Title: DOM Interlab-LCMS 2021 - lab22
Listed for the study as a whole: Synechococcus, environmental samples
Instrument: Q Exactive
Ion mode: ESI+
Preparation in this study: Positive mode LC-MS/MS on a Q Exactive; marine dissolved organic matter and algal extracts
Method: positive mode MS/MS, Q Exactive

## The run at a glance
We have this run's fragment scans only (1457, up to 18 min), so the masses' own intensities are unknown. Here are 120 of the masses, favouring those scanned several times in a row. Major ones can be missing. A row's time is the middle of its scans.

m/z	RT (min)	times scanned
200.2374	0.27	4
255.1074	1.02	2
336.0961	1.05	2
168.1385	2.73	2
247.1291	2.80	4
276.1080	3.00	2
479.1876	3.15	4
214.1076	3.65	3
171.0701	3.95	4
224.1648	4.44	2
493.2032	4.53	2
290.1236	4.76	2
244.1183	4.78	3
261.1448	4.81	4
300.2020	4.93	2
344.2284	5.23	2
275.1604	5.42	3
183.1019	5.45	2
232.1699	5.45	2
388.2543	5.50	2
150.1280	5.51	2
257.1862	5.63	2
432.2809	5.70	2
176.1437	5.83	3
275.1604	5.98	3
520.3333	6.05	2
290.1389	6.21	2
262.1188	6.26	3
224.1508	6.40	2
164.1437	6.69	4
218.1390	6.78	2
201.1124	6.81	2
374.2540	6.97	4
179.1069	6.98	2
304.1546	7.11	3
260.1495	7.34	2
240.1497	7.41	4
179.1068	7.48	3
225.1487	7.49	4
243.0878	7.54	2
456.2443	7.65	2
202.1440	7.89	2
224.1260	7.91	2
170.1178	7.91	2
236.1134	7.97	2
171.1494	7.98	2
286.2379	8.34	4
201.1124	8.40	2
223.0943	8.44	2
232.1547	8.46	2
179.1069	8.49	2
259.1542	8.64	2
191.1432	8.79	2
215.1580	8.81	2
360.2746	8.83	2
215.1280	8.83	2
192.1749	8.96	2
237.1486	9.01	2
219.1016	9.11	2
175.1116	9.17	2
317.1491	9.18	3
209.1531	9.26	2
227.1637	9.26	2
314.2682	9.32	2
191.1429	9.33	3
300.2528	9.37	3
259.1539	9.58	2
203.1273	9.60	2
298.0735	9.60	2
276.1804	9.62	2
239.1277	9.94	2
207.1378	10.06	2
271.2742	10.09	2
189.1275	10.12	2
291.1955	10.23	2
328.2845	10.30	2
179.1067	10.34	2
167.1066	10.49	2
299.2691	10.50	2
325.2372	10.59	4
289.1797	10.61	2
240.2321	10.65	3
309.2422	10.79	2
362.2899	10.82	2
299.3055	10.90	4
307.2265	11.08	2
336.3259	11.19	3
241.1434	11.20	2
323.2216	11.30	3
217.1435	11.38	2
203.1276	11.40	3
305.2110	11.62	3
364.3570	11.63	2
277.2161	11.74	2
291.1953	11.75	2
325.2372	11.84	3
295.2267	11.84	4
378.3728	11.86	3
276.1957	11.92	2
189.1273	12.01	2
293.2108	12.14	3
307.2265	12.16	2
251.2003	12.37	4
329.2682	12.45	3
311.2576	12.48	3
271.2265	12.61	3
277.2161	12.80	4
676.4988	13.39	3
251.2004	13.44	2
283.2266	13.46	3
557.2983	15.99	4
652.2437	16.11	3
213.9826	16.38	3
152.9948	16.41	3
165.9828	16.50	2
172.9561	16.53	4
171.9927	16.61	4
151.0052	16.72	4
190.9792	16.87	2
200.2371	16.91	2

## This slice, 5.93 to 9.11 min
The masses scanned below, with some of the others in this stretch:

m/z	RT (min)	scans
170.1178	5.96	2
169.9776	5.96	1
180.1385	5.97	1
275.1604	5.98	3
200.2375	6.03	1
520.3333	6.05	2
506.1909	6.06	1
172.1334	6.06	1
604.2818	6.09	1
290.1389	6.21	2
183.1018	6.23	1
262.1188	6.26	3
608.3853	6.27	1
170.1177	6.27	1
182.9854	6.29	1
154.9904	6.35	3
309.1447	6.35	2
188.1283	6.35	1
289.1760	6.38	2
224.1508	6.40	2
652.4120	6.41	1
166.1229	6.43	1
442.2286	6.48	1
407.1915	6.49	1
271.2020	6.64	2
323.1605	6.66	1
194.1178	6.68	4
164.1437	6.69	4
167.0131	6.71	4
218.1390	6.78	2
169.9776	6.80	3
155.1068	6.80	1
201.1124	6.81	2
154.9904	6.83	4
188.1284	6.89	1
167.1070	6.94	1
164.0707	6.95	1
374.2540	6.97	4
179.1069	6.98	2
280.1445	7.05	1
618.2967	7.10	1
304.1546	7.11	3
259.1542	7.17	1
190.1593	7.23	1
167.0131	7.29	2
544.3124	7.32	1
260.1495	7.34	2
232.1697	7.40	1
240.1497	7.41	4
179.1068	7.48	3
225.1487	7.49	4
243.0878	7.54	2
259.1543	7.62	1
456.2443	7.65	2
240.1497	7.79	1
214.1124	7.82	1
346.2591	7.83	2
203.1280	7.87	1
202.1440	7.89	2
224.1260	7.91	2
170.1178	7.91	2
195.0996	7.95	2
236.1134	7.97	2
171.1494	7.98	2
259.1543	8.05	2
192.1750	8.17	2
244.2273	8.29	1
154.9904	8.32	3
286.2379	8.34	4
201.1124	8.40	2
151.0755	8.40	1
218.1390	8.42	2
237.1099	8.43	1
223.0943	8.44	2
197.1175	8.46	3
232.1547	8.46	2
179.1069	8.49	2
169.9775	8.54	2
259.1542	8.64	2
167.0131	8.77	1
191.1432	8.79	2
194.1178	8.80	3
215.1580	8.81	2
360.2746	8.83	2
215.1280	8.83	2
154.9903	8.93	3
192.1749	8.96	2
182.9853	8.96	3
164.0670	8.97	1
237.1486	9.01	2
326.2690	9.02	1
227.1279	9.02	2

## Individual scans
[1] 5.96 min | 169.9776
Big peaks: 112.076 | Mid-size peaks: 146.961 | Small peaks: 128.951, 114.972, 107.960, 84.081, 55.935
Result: Reads as inorganic or metal-containing ion. A better scan would help confirm this.

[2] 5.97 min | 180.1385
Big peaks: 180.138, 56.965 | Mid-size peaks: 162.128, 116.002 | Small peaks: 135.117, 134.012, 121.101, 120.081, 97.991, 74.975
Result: The ion is C11H18NO+.

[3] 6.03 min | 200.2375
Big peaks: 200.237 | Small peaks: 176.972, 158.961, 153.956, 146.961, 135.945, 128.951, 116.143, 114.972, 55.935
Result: Tentative composition C13H30N+.

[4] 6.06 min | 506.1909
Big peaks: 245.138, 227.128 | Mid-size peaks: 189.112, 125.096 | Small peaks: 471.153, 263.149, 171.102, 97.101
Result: Tentatively the lipid SQMG 9:1;O2 (C18H32O13S, [M+NH4]+).
Peaks:
- 97.101 C7H13+
- 125.096 C8H13O+
- 171.102 C9H15O3+
- 189.112 C9H17O4+
- 227.128 C12H19O4+
- 245.138 C12H21O5+
- 471.153 C18H31O12S+

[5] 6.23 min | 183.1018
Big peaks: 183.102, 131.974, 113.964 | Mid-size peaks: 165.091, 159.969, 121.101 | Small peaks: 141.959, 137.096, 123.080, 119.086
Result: Tentative composition C10H15O3+. This spectrum alone may not be enough to confirm it. Much of the strong signal is not assigned to this ion.

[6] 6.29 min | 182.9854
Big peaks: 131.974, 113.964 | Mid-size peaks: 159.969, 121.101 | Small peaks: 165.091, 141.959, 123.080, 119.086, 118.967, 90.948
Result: Reads as inorganic or metal-containing ion. A better scan would help confirm this.

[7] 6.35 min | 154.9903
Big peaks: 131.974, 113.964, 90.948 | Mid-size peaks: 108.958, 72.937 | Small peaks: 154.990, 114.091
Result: Reads as inorganic or metal-containing ion.

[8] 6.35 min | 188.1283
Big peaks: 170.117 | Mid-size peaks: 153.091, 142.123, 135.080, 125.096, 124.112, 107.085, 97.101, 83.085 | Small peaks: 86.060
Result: [M+H]+ of C9H17NO3; best candidate, uncertain: 9-amino-9-oxononanoic acid, NC(=O)CCCCCCCC(=O)O. Class: Fatty Acyls.
Peaks:
- 83.085 C6H11+
- 86.060 C4H8NO+
- 97.101 C7H13+
- 107.085 C8H11+
- 124.112 C8H14N+
- 125.096 C8H13O+
- 135.080 C9H11O+
- 142.123 C8H16NO+
- 153.091 C9H13O2+
- 170.117 C9H16NO2+
Chance of each structure for C9H17NO3 [M+H]+:
- 9-amino-9-oxononanoic acid, NC(=O)CCCCCCCC(=O)O 0.52
- 8-amino-7-oxononanoic acid, CC(N)C(=O)CCCCCC(=O)O 0.07
- 8-amino-2-methyl-8-oxooctanoic acid, CC(CCCCCC(N)=O)C(=O)O 0.05
- other 0.36

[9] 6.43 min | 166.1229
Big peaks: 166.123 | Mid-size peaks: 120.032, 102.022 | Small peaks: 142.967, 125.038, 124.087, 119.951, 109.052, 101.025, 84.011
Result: Tentative composition C10H16NO+.

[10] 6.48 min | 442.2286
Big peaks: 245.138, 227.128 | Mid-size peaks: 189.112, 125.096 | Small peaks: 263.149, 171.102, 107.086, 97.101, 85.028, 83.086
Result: Tentatively the lipid MGMG 9:1;O2 (C18H32O11, [M+NH4]+).
Peaks:
- 83.086 C6H11+
- 97.101 C7H13+
- 125.096 C8H13O+
- 171.102 C9H15O3+
- 189.112 C9H17O4+
- 227.128 C12H19O4+
- 245.138 C12H21O5+

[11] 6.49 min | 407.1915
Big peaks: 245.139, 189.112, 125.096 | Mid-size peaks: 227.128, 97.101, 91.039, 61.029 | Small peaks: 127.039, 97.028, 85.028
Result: Tentatively the lipid MGMG 9:1;O2 (C18H32O11, [M+H-H2O]+).
Peaks:
- 61.029 C2H5O2+
- 85.028 C4H5O2+
- 91.039 C3H7O3+
- 97.028 C5H5O2+
- 97.101 C7H13+
- 125.096 C8H13O+
- 127.039 C6H7O3+
- 189.112 C9H17O4+
- 227.128 C12H19O4+
- 245.139 C12H21O5+

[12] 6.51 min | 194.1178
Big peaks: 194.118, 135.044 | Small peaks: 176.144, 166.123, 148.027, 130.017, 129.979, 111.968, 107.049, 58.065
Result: C11H16NO2+; most likely C11H15NO2 as [M+H]+. No structure assigned. A better scan would help confirm this.
Peaks:
- 58.065 C3H8N+
- 107.049 C7H7O+
- 135.044 C8H7O2+
- 166.123 C10H16NO+
- 194.118 C11H16NO2+ (precursor)

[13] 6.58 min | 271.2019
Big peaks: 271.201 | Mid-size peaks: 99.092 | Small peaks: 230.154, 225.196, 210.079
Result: C14H27N2O3+; most likely C14H26N2O3 as [M+H]+. No structure assigned.
Peaks:
- 99.092 C5H11N2+
- 225.196 C13H25N2O+
- 271.201 C14H27N2O3+ (precursor)

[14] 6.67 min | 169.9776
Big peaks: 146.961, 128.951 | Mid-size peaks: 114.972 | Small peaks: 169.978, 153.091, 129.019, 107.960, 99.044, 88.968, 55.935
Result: Reads as inorganic or metal-containing ion.

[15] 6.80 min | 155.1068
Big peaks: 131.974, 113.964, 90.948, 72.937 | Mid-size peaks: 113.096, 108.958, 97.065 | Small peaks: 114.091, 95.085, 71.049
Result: C9H15O2+; most likely C9H14O2 as [M+H]+. No structure assigned. Much of the strong signal is not assigned to this ion.

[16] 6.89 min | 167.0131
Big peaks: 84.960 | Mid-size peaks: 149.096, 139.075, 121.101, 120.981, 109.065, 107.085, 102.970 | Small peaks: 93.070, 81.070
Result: Reads as inorganic or metal-containing ion. A better scan would help confirm this.

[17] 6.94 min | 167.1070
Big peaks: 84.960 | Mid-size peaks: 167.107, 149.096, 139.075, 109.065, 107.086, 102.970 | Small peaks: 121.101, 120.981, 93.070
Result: C10H15O2+; most likely C10H14O2 as [M+H]+. No structure assigned.
Peaks:
- 93.070 C7H9+
- 107.086 C8H11+
- 109.065 C7H9O+
- 121.101 C9H13+
- 139.075 C8H11O2+
- 149.096 C10H13O+
- 167.107 C10H15O2+ (precursor)

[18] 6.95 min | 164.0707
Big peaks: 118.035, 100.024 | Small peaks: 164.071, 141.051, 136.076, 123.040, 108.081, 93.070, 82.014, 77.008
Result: Tentative composition C9H10NO2+. This spectrum alone may not be enough to confirm it. Much of the strong signal is not assigned to this ion.

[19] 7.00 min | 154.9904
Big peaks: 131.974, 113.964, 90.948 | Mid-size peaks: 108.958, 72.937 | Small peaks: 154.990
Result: Reads as inorganic or metal-containing ion.

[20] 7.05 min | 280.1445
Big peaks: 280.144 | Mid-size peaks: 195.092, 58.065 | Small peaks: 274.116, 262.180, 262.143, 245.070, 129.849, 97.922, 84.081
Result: [M+H]+ of C17H17N3O; best candidate, uncertain: CN1CCN2c3ncccc3Cc3ccccc3C2C1=O.
Peaks:
- 58.065 C3H8N+
- 84.081 C5H10N+
- 195.092 C13H11N2+
- 280.144 C17H18N3O+ (precursor)
Chance of each structure for C17H17N3O [M+H]+:
- CN1CCN2c3ncccc3Cc3ccccc3C2C1=O 0.54
- other 0.46

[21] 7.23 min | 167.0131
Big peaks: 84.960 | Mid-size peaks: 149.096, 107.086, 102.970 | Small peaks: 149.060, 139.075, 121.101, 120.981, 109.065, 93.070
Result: Reads as inorganic or metal-containing ion. A better scan would help confirm this.

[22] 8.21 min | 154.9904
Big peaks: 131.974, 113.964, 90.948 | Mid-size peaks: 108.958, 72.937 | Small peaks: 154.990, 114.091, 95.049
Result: Reads as inorganic or metal-containing ion.

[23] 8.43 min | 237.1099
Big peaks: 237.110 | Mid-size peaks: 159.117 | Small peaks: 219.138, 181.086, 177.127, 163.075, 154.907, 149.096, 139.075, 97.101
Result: The ion is C11H18NaO4+. Another ion of the same compound would help confirm this.
Peaks:
- 97.101 C7H13+
- 139.075 C8H11O2+
- 149.096 C10H13O+
- 163.075 C10H11O2+
- 181.086 C10H13O3+
- 237.110 C11H18NaO4+ (precursor)

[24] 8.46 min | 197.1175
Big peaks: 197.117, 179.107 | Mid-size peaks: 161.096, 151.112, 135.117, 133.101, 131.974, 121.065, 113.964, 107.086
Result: Likely Loliolide, CC1(C)CC(O)CC2(C)OC(=O)C=C12 (C11H16O3, [M+H]+). Class: Benzofurans.
Peaks:
- 107.086 C8H11+
- 121.065 C8H9O+
- 133.101 C10H13+
- 135.117 C10H15+
- 151.112 C10H15O+
- 161.096 C11H13O+
- 179.107 C11H15O2+
- 197.117 C11H17O3+ (precursor)
Chance of each structure for C11H16O3 [M+H]+:
- Loliolide, CC1(C)CC(O)CC2(C)OC(=O)C=C12 0.81
- other 0.19

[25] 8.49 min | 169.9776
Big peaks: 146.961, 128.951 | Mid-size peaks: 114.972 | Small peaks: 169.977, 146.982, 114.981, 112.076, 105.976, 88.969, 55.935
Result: Reads as inorganic or metal-containing ion.

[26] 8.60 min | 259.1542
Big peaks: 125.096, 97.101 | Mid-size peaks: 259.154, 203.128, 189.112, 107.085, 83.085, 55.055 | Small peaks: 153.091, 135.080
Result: C13H23O5+; most likely C13H22O5 as [M+H]+. No structure assigned. Class: Fatty Acyls.
Peaks:
- 55.055 C4H7+
- 83.085 C6H11+
- 97.101 C7H13+
- 107.085 C8H11+
- 125.096 C8H13O+
- 135.080 C9H11O+
- 153.091 C9H13O2+
- 189.112 C9H17O4+
- 203.128 C10H19O4+
- 259.154 C13H23O5+ (precursor)
Chance of each structure for C13H22O5 [M+H]+:
- COC(=O)CCCCCCCC(=O)OCC1CO1 (in silico) 0.05
- 9-[(3-methyloxiran-2-yl)methoxy]-9-oxononanoic acid, CC1OC1COC(=O)CCCCCCCC(=O)O 0.04
- 10-(oxiran-2-ylmethoxy)-10-oxodecanoic acid, O=C(O)CCCCCCCCC(=O)OCC1CO1 0.03
- other 0.88

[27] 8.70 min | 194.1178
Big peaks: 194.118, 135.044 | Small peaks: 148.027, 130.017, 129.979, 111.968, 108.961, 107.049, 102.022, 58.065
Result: Tentative composition C11H16NO2+. This spectrum alone may not be enough to confirm it.
Peaks:
- 58.065 C3H8N+
- 107.049 C7H7O+
- 135.044 C8H7O2+
- 194.118 C11H16NO2+ (precursor)

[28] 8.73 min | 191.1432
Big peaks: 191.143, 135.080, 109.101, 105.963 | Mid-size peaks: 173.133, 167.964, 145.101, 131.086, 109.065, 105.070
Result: C13H19O+; most likely C13H18O as [M+H]+. No structure assigned.
Peaks:
- 105.070 C8H9+
- 109.065 C7H9O+
- 109.101 C8H13+
- 131.086 C10H11+
- 135.080 C9H11O+
- 145.101 C11H13+
- 173.133 C13H17+
- 191.143 C13H19O+ (precursor)
Chance of each structure for C13H18O [M+H]+:
- Damascenone, CC=CC(=O)C1=C(C)C=CCC1(C)C 0.24
- 4-[(E)-but-2-enylidene]-3,5,5-trimethylcyclohex-2-en-1-one, CC=CC=C1C(C)=CC(=O)CC1(C)C 0.19
- 1,5,9-trimethylbicyclo[4.3.1]deca-4,8-dien-3-one, CC1=CC(=O)CC2(C)CC1CC=C2C 0.06
- 4,8,8a-trimethyl-1,4a,5,6-tetrahydronaphthalen-2-one, CC1=CC(=O)CC2(C)C(C)=CCCC12 0.05
- other 0.46

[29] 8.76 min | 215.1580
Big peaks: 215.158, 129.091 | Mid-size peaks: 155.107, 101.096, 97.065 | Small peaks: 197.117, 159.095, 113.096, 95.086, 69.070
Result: Tentative composition C11H23N2S+. This spectrum alone may not be enough to confirm it. Much of the strong signal is not assigned to this ion.

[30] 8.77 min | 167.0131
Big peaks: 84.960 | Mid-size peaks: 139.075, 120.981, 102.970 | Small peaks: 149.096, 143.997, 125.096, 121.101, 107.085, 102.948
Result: Reads as inorganic or metal-containing ion. A better scan would help confirm this.

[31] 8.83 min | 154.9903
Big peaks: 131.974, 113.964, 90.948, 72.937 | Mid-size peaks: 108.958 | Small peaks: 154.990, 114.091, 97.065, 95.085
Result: Reads as inorganic or metal-containing ion.

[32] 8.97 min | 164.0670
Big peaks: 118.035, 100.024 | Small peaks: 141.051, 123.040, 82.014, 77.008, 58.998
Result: Reads as magnesium adduct ion (MgC6H10N3O+).

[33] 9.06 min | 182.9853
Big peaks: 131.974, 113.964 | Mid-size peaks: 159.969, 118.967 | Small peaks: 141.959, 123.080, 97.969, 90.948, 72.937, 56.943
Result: Reads as inorganic or metal-containing ion.

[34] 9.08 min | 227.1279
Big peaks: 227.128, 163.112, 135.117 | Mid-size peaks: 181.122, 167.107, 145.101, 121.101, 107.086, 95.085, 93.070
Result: C12H19O4+; most likely C12H18O4 as [M+H]+. No structure assigned.
Peaks:
- 93.070 C7H9+
- 95.085 C7H11+
- 107.086 C8H11+
- 121.101 C9H13+
- 135.117 C10H15+
- 145.101 C11H13+
- 163.112 C11H15O+
- 167.107 C10H15O2+
- 181.122 C11H17O2+
- 227.128 C12H19O4+ (precursor)

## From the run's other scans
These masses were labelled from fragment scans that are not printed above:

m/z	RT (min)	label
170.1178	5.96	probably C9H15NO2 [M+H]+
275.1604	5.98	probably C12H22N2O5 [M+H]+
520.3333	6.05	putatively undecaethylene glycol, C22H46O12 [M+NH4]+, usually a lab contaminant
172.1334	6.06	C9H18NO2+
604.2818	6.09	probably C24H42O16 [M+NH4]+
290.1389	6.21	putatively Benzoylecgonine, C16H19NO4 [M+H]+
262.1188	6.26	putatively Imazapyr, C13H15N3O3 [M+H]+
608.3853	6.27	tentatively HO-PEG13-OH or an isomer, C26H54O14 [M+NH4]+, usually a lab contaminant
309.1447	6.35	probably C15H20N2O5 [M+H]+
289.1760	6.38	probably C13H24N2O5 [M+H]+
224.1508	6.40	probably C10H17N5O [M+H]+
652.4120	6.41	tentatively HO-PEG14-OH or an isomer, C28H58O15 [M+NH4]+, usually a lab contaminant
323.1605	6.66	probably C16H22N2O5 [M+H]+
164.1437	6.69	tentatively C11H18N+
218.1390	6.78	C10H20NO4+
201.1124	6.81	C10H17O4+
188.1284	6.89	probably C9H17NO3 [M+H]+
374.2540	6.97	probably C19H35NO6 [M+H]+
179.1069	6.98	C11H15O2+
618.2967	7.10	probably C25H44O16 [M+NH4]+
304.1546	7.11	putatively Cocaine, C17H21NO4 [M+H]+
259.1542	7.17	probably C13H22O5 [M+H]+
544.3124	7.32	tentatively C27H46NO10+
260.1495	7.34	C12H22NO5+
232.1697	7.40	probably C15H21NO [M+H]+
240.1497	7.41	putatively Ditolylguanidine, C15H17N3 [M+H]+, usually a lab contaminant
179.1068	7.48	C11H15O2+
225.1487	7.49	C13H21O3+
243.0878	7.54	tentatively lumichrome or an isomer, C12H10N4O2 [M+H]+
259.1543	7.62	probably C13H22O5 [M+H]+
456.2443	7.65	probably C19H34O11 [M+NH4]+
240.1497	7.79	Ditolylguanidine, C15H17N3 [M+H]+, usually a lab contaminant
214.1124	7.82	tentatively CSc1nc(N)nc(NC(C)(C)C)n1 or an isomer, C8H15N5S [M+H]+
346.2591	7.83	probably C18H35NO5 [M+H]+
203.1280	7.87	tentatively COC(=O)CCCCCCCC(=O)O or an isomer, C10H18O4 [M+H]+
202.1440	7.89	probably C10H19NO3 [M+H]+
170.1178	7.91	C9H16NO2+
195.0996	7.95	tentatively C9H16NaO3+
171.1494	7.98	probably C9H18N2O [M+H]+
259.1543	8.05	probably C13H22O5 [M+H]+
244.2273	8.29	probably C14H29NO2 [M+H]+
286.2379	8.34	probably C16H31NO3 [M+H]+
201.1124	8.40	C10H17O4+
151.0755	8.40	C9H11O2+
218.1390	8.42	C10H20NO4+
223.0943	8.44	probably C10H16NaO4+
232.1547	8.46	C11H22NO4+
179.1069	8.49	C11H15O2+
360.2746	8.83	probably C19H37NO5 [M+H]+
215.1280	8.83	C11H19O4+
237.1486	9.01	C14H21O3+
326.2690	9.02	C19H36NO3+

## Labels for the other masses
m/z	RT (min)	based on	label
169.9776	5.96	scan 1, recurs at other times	probably an inorganic or metal-containing ion (perhaps background, or a peak's tail)
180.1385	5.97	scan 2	probably C11H18NO+
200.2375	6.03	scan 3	tentatively C13H30N+
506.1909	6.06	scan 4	tentatively SQMG 9:1;O2, C18H32O13S [M+NH4]+
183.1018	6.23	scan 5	tentatively C10H15O3+ (the spectrum may be mixed)
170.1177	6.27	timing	probably [M+H-H2O]+ of the molecule that gives 188.1283 (tentatively 9-amino-9-oxononanoic acid)
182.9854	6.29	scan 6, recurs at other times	probably an inorganic or metal-containing ion (perhaps background, or a peak's tail)
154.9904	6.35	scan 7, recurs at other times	probably an inorganic or metal-containing ion (perhaps background, or a peak's tail)
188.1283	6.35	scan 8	tentatively 9-amino-9-oxononanoic acid, C9H17NO3 [M+H]+
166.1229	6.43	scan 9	tentatively C10H16NO+
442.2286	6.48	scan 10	tentatively MGMG 9:1;O2, C18H32O11 [M+NH4]+
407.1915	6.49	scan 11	tentatively MGMG 9:1;O2, C18H32O11 [M+H-H2O]+
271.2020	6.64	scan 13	probably C14H26N2O3 [M+H]+
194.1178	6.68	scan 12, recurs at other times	probably C11H15NO2 [M+H]+ (perhaps background, or a peak's tail)
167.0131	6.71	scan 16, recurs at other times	probably an inorganic or metal-containing ion (perhaps background, or a peak's tail)
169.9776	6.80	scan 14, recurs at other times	probably an inorganic or metal-containing ion (perhaps background, or a peak's tail)
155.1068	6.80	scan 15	probably C9H14O2 [M+H]+ (the spectrum may be mixed)
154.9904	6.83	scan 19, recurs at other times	probably an inorganic or metal-containing ion (perhaps background, or a peak's tail)
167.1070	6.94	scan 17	probably C10H14O2 [M+H]+
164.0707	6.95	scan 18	tentatively C9H10NO2+ (the spectrum may be mixed)
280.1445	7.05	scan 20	tentatively CN1CCN2c3ncccc3Cc3ccccc3C2C1=O, C17H17N3O [M+H]+
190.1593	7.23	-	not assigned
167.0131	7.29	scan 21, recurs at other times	probably an inorganic or metal-containing ion (perhaps background, or a peak's tail)
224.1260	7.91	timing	probably [M+Na]+ of the molecule that gives 202.1440 (C10H19NO3)
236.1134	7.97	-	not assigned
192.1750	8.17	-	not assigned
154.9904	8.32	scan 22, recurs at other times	probably an inorganic or metal-containing ion (perhaps background, or a peak's tail)
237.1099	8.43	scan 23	probably C11H18NaO4+
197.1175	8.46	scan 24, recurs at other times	likely Loliolide, C11H16O3 [M+H]+ (perhaps background, or a peak's tail)
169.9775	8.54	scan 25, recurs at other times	probably an inorganic or metal-containing ion (perhaps background, or a peak's tail)
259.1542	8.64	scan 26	probably C13H22O5 [M+H]+
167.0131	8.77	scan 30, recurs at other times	probably an inorganic or metal-containing ion (perhaps background, or a peak's tail)
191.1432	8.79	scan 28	probably C13H18O [M+H]+
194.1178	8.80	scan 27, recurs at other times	tentatively C11H16NO2+ (perhaps background, or a peak's tail)
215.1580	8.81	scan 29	tentatively C11H23N2S+ (the spectrum may be mixed)
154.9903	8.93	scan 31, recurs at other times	probably an inorganic or metal-containing ion (perhaps background, or a peak's tail)
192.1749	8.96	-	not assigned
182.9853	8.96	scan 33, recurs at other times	probably an inorganic or metal-containing ion (perhaps background, or a peak's tail)
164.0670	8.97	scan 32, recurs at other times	probably a magnesium adduct ion (perhaps background, or a peak's tail)
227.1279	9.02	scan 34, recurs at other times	probably C12H18O4 [M+H]+ (perhaps background, or a peak's tail)

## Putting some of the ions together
- At 6.35 min, 2 masses probably come from one molecule, tentatively 9-amino-9-oxononanoic acid (C9H17NO3): 188.1283 [M+H]+ and 170.1177 [M+H-H2O]+.
- At 7.89 min, 2 masses probably come from one molecule, C10H19NO3: 202.1440 [M+H]+ and 224.1260 [M+Na]+.